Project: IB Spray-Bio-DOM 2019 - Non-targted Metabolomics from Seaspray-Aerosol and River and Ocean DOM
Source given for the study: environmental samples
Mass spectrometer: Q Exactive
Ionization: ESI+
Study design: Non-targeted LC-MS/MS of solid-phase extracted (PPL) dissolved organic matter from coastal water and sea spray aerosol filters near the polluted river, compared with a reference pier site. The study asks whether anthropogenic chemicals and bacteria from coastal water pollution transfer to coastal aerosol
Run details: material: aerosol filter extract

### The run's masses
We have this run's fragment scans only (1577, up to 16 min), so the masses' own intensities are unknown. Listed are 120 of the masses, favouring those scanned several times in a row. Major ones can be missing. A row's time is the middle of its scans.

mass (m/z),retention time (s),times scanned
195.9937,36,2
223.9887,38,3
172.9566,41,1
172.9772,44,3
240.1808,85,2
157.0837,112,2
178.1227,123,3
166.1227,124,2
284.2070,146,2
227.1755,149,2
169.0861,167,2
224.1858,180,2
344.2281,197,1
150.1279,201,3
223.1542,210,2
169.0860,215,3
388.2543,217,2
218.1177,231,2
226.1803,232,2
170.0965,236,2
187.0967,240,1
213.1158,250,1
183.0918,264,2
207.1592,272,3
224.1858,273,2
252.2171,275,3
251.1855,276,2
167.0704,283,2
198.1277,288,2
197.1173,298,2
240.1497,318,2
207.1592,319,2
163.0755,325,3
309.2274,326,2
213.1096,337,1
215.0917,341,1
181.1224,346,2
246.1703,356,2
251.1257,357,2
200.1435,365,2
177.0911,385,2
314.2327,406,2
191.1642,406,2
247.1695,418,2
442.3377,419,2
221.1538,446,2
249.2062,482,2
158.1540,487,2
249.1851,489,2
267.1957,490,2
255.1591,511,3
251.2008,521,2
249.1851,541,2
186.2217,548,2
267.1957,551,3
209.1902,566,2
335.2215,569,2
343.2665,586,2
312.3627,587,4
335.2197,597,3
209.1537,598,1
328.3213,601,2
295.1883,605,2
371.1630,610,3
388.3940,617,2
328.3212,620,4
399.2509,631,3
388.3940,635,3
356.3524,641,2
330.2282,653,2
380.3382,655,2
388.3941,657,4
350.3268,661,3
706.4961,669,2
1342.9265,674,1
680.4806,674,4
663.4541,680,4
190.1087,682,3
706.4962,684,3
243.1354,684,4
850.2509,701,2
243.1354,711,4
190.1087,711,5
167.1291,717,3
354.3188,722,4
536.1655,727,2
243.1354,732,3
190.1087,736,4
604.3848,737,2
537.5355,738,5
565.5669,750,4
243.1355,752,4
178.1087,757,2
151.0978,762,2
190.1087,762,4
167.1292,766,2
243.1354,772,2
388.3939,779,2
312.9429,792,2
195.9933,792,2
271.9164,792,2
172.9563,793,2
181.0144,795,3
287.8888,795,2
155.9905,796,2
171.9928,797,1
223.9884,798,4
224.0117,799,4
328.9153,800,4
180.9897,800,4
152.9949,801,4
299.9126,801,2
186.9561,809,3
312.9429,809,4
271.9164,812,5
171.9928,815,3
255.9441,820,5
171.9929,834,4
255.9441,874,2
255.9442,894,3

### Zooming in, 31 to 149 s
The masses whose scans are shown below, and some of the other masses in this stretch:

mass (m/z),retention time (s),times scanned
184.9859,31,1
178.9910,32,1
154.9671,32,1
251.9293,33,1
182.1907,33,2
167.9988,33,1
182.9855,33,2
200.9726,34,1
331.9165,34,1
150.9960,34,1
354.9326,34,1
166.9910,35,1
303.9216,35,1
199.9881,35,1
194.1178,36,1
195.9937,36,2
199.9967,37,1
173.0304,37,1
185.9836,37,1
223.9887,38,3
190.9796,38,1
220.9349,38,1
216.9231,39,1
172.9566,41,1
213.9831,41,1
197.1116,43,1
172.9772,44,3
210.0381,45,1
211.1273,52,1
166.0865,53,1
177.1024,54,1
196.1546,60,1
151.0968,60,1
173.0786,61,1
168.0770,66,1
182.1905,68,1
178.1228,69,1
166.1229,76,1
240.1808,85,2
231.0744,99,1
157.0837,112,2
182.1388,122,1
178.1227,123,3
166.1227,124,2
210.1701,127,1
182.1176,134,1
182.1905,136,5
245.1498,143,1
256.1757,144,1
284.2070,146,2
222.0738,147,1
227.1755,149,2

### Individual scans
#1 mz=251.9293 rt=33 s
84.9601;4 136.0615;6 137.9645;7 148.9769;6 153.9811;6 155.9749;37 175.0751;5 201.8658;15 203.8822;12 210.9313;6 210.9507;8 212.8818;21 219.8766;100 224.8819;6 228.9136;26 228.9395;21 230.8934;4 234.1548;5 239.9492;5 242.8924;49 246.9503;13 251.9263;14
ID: Reads as inorganic or metal-containing ion.

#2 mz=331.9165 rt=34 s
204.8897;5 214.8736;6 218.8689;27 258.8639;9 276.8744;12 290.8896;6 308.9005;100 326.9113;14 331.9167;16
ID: Reads as inorganic or metal-containing ion.

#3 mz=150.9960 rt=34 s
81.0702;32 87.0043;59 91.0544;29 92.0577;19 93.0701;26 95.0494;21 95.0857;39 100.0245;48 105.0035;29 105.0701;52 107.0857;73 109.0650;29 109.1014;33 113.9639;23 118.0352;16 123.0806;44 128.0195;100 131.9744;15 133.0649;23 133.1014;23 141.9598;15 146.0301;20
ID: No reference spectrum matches. No confident formula.

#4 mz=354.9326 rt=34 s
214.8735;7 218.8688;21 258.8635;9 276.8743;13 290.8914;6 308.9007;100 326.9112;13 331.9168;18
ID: Reads as inorganic or metal-containing ion.

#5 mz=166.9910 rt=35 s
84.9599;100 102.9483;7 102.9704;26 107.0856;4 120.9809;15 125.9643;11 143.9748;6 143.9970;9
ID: Reads as inorganic or metal-containing ion.

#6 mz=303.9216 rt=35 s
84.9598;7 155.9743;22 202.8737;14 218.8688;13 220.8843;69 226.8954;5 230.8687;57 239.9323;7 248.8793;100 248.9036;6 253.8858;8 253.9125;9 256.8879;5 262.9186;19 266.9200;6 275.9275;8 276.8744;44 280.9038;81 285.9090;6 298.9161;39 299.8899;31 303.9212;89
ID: Reads as inorganic or metal-containing ion.

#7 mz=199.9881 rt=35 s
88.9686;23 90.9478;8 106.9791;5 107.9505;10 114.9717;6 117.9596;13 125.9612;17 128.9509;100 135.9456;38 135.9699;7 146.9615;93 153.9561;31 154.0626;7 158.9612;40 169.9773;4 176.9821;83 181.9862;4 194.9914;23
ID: Reads as inorganic or metal-containing ion.

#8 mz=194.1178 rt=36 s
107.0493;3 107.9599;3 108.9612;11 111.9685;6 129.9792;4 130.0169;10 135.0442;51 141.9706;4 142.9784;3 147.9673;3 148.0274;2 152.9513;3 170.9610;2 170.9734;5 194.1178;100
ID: Ion formula C11H16NO2+; adduct and structure open.
Peak assignments:
194.1178 precursor
135.0442 C8H7O2+ (loss of C3H9N)
107.0493 C7H7O+ (loss of C4H9NO)
Candidates for C11H16NO2 [M]+, with the chance of each:
0.30 (4-carboxyphenyl)methyl-trimethylazanium, C[N+](C)(C)Cc1ccc(C(=O)O)cc1
0.70 other

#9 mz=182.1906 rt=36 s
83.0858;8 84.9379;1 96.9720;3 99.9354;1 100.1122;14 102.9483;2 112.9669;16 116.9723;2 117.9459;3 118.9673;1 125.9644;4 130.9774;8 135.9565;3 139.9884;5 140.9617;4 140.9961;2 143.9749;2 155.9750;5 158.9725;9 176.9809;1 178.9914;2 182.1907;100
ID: Ion formula C12H24N+; adduct and structure open.

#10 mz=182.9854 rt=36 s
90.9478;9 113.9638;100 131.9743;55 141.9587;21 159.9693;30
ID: Reads as inorganic or metal-containing ion.

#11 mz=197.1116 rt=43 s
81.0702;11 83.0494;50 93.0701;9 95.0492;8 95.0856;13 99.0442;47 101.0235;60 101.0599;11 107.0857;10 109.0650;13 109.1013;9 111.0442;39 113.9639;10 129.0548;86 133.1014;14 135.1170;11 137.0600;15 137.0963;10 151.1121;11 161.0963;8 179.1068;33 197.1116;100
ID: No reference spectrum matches. No confident formula. Small ions: 135.1170 C10H15+, 133.1014 C10H13+, 109.1013 C8H13+, 107.0857 C8H11+, 95.0856 C7H11+, 93.0701 C7H9+, 81.0702 C6H9+.

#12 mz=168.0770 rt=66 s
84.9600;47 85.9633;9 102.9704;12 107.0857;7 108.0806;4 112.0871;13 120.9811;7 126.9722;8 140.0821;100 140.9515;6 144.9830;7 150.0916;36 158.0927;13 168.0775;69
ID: Ion formula C7H10N3O2+; adduct and structure open.
Peak assignments:
168.0775 precursor
140.0821 C6H10N3O+ (loss of CO)
112.0871 C5H10N3+ (loss of C2O2)

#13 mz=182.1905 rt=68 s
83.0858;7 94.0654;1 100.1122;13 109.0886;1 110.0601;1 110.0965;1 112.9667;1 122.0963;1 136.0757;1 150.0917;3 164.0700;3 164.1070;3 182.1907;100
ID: Ion formula C12H24N+; adduct and structure open.
Peak assignments:
182.1907 precursor
110.0965 C7H12N+ (loss of C5H12)
100.1122 C6H14N+ (loss of C6H10)
83.0858 C6H11+ (loss of C6H13N)

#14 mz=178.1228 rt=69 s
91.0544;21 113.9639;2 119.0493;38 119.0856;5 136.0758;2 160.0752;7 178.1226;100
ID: Ion formula C11H16NO+; adduct and structure open.
Peak assignments:
178.1226 precursor
136.0758 C8H10NO+ (loss of C3H6)
119.0856 C9H11+ (loss of C2H5NO)
119.0493 C8H7O+ (loss of C3H9N)
91.0544 C7H7+ (loss of C4H9NO)

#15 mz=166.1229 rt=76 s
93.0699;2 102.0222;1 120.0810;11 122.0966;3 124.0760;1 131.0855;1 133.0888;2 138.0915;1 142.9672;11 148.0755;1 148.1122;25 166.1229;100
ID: Ion formula C10H16NO+; adduct and structure open.
Peak assignments:
166.1229 precursor
148.1122 C10H14N+ (loss of H2O)
138.0915 C8H12NO+ (loss of C2H4)
131.0855 C10H11+ (loss of H2O + NH3)
124.0760 C7H10NO+ (loss of C3H6)
122.0966 C8H12N+ (loss of C2H4O)
120.0810 C8H10N+ (loss of C2H6O)
93.0699 C7H9+ (loss of C3H7NO)

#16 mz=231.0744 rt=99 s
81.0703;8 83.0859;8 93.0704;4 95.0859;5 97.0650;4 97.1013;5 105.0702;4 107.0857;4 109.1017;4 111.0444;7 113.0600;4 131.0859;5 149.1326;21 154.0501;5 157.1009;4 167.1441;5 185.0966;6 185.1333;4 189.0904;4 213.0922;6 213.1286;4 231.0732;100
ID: Ion formula C10H12N2NaO3+; adduct and structure open. This ion alone may not settle the call.
Peak assignments:
231.0732 precursor
154.0501 C7H8NO3+ (loss of C3H4NNa)
113.0600 C6H9O2+ (loss of C4H3N2NaO)
111.0444 C6H7O2+ (loss of C4H5N2NaO)
107.0857 C8H11+ (loss of C2HN2NaO3)
105.0702 C8H9+ (loss of C2H3N2NaO3)
97.0650 C6H9O+ (loss of C4H3N2NaO2)
95.0859 C7H11+ (loss of C3HN2NaO3)
93.0704 C7H9+ (loss of C3H3N2NaO3)
83.0859 C6H11+ (loss of C4HN2NaO3)
81.0703 C6H9+ (loss of C4H3N2NaO3)

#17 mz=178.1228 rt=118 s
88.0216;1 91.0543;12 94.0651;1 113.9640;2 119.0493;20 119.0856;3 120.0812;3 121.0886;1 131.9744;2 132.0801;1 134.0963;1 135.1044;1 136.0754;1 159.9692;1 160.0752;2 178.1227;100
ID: Ion formula C11H16NO+; adduct and structure open.
Peak assignments:
178.1227 precursor
136.0754 C8H10NO+ (loss of C3H6)
134.0963 C9H12N+ (loss of C2H4O)
132.0801 C9H10N+ (loss of C2H6O)
120.0812 C8H10N+ (loss of C3H6O)
119.0856 C9H11+ (loss of C2H5NO)
119.0493 C8H7O+ (loss of C3H9N)
94.0651 C6H8N+ (loss of C5H8O)
91.0543 C7H7+ (loss of C4H9NO)
Candidates for C11H16NO [M]+, with the chance of each:
0.15 trimethyl(phenacyl)azanium, C[N+](C)(C)CC(=O)c1ccccc1
0.05 (2-formylphenyl)methyl-trimethylazanium, C[N+](C)(C)Cc1ccccc1C=O
0.80 other

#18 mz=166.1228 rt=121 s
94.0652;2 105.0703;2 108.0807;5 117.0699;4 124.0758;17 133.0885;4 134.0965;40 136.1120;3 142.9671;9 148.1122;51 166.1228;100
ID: Ion formula C10H16NO+; adduct and structure open.
Peak assignments:
166.1228 precursor
148.1122 C10H14N+ (loss of H2O)
136.1120 C9H14N+ (loss of CH2O)
134.0965 C9H12N+ (loss of CH4O)
124.0758 C7H10NO+ (loss of C3H6)
117.0699 C9H9+
108.0807 C7H10N+ (loss of C3H6O)
105.0703 C8H9+ (loss of C2H7NO)
94.0652 C6H8N+ (loss of C4H8O)

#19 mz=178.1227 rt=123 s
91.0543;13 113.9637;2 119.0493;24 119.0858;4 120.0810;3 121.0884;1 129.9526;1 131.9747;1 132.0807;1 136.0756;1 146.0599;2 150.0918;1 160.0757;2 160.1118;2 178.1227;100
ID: Ion formula C11H16NO+; adduct and structure open.
Peak assignments:
178.1227 precursor
160.1118 C11H14N+ (loss of H2O)
150.0918 C9H12NO+ (loss of C2H4)
136.0756 C8H10NO+ (loss of C3H6)
132.0807 C9H10N+ (loss of C2H6O)
120.0810 C8H10N+ (loss of C3H6O)
119.0858 C9H11+ (loss of C2H5NO)
119.0493 C8H7O+ (loss of C3H9N)
91.0543 C7H7+ (loss of C4H9NO)
Candidates for C11H16NO [M]+, with the chance of each:
0.14 trimethyl(phenacyl)azanium, C[N+](C)(C)CC(=O)c1ccccc1
0.09 (2-formylphenyl)methyl-trimethylazanium, C[N+](C)(C)Cc1ccccc1C=O
0.07 trimethyl-(4-methylbenzoyl)azanium, Cc1ccc(C(=O)[N+](C)(C)C)cc1
0.06 [(E)-2-(4-hydroxyphenyl)ethenyl]-trimethylazanium, C[N+](C)(C)C=Cc1ccc(O)cc1
0.64 other

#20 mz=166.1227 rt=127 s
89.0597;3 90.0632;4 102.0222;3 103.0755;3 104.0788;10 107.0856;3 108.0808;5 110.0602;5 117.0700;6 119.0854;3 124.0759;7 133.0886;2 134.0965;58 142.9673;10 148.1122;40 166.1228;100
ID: Ion formula C10H16NO+; adduct and structure open. Likely class: Benzene and substituted derivatives. This scan alone may not settle the call.
Peak assignments:
166.1228 precursor
148.1122 C10H14N+ (loss of H2O)
134.0965 C9H12N+ (loss of CH4O)
124.0759 C7H10NO+ (loss of C3H6)
119.0854 C9H11+ (loss of CH5NO)
117.0700 C9H9+
110.0602 C6H8NO+ (loss of C4H8)
108.0808 C7H10N+ (loss of C3H6O)
107.0856 C8H11+ (loss of C2H5NO)

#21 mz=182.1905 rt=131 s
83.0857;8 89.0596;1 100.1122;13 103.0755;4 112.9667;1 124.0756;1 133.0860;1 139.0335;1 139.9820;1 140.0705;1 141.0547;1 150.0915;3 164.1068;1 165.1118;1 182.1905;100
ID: Ion formula C12H24N+; adduct and structure open.
Peak assignments:
182.1905 precursor
100.1122 C6H14N+ (loss of C6H10)
83.0857 C6H11+ (loss of C6H13N)

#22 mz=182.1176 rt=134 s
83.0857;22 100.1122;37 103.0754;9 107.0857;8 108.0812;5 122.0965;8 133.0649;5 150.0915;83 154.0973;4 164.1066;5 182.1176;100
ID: Ion formula C10H16NO2+; adduct and structure open.
Peak assignments:
182.1176 precursor
164.1066 C10H14NO+ (loss of H2O)
150.0915 C9H12NO+ (loss of CH4O)
133.0649 C9H9O+
122.0965 C8H12N+ (loss of C2H4O2)
108.0812 C7H10N+ (loss of C3H6O2)
107.0857 C8H11+ (loss of C2H5NO2)
103.0754 C5H11O2+ (loss of C5H5N)
100.1122 C6H14N+ (loss of C4H2O2)
83.0857 C6H11+ (loss of C4H5NO2)

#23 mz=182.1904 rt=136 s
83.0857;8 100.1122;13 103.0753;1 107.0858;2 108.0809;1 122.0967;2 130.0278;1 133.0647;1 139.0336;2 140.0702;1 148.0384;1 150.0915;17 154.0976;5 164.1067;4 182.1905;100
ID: Ion formula C12H24N+; adduct and structure open.

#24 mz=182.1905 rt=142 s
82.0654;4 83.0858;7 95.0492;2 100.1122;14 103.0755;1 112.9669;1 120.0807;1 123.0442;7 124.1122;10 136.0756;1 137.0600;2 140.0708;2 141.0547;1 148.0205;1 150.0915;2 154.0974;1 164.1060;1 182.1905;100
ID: Ion formula C12H24N+; adduct and structure open.
Peak assignments:
182.1905 precursor
124.1122 C8H14N+ (loss of C4H10)
100.1122 C6H14N+ (loss of C6H10)
83.0858 C6H11+ (loss of C6H13N)
82.0654 C5H8N+ (loss of C7H16)

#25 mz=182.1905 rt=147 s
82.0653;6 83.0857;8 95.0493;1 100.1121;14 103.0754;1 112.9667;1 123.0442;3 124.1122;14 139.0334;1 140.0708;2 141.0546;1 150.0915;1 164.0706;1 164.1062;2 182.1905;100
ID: Ion formula C12H24N+; adduct and structure open.
Peak assignments:
182.1905 precursor
124.1122 C8H14N+ (loss of C4H10)
100.1121 C6H14N+ (loss of C6H10)
83.0857 C6H11+ (loss of C6H13N)
82.0653 C5H8N+ (loss of C7H16)

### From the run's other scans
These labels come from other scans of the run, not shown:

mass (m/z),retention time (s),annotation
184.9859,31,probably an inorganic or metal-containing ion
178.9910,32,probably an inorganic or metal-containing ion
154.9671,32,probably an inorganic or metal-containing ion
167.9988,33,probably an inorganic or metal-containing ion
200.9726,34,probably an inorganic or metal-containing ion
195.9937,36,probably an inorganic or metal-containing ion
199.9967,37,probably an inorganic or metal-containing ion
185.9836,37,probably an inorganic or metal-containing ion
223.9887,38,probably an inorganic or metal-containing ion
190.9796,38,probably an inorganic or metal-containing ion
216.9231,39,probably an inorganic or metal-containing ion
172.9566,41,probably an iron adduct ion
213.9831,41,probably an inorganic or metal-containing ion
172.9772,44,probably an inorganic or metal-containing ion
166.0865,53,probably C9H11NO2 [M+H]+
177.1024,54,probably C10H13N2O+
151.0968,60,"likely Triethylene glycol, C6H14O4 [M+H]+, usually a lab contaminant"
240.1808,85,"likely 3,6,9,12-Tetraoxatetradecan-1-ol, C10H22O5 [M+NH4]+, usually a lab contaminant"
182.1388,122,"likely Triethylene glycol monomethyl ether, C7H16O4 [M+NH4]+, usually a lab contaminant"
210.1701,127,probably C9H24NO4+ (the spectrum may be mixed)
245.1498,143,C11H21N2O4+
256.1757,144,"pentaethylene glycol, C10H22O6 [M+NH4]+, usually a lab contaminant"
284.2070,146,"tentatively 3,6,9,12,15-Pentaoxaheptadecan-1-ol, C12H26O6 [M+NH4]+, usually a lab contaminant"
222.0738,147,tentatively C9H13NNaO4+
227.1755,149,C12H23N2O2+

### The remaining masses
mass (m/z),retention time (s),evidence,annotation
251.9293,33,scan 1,probably an inorganic or metal-containing ion
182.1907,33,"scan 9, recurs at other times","probably C12H24N+ (perhaps background, or a peak's tail)"
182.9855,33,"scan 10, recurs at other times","probably an inorganic or metal-containing ion (perhaps background, or a peak's tail)"
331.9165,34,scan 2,probably an inorganic or metal-containing ion
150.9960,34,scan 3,unknown
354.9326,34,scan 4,probably an inorganic or metal-containing ion
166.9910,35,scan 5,probably an inorganic or metal-containing ion
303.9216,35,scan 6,probably an inorganic or metal-containing ion
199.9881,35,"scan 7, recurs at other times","probably an inorganic or metal-containing ion (perhaps background, or a peak's tail)"
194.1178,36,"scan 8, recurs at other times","C11H16NO2+ (perhaps background, or a peak's tail)"
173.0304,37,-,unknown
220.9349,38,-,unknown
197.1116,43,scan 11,unknown
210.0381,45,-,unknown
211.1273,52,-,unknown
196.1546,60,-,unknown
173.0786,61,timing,"probably [M+Na]+ of the molecule that gives 151.0968 (likely Triethylene glycol), usually a lab contaminant"
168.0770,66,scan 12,C7H10N3O2+
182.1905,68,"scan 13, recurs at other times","C12H24N+ (perhaps background, or a peak's tail)"
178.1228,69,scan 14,C11H16NO+
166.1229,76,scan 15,C10H16NO+
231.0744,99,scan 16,probably C10H12N2NaO3+
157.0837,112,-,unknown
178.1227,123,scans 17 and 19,C11H16NO+
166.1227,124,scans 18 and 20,C10H16NO+
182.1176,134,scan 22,C10H16NO2+
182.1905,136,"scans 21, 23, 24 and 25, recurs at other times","C12H24N+ (perhaps background, or a peak's tail)"

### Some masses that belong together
- At 60 s, 2 masses probably come from one molecule, likely Triethylene glycol (C6H14O4), usually a lab contaminant: 151.0968 [M+H]+ and 173.0786 [M+Na]+.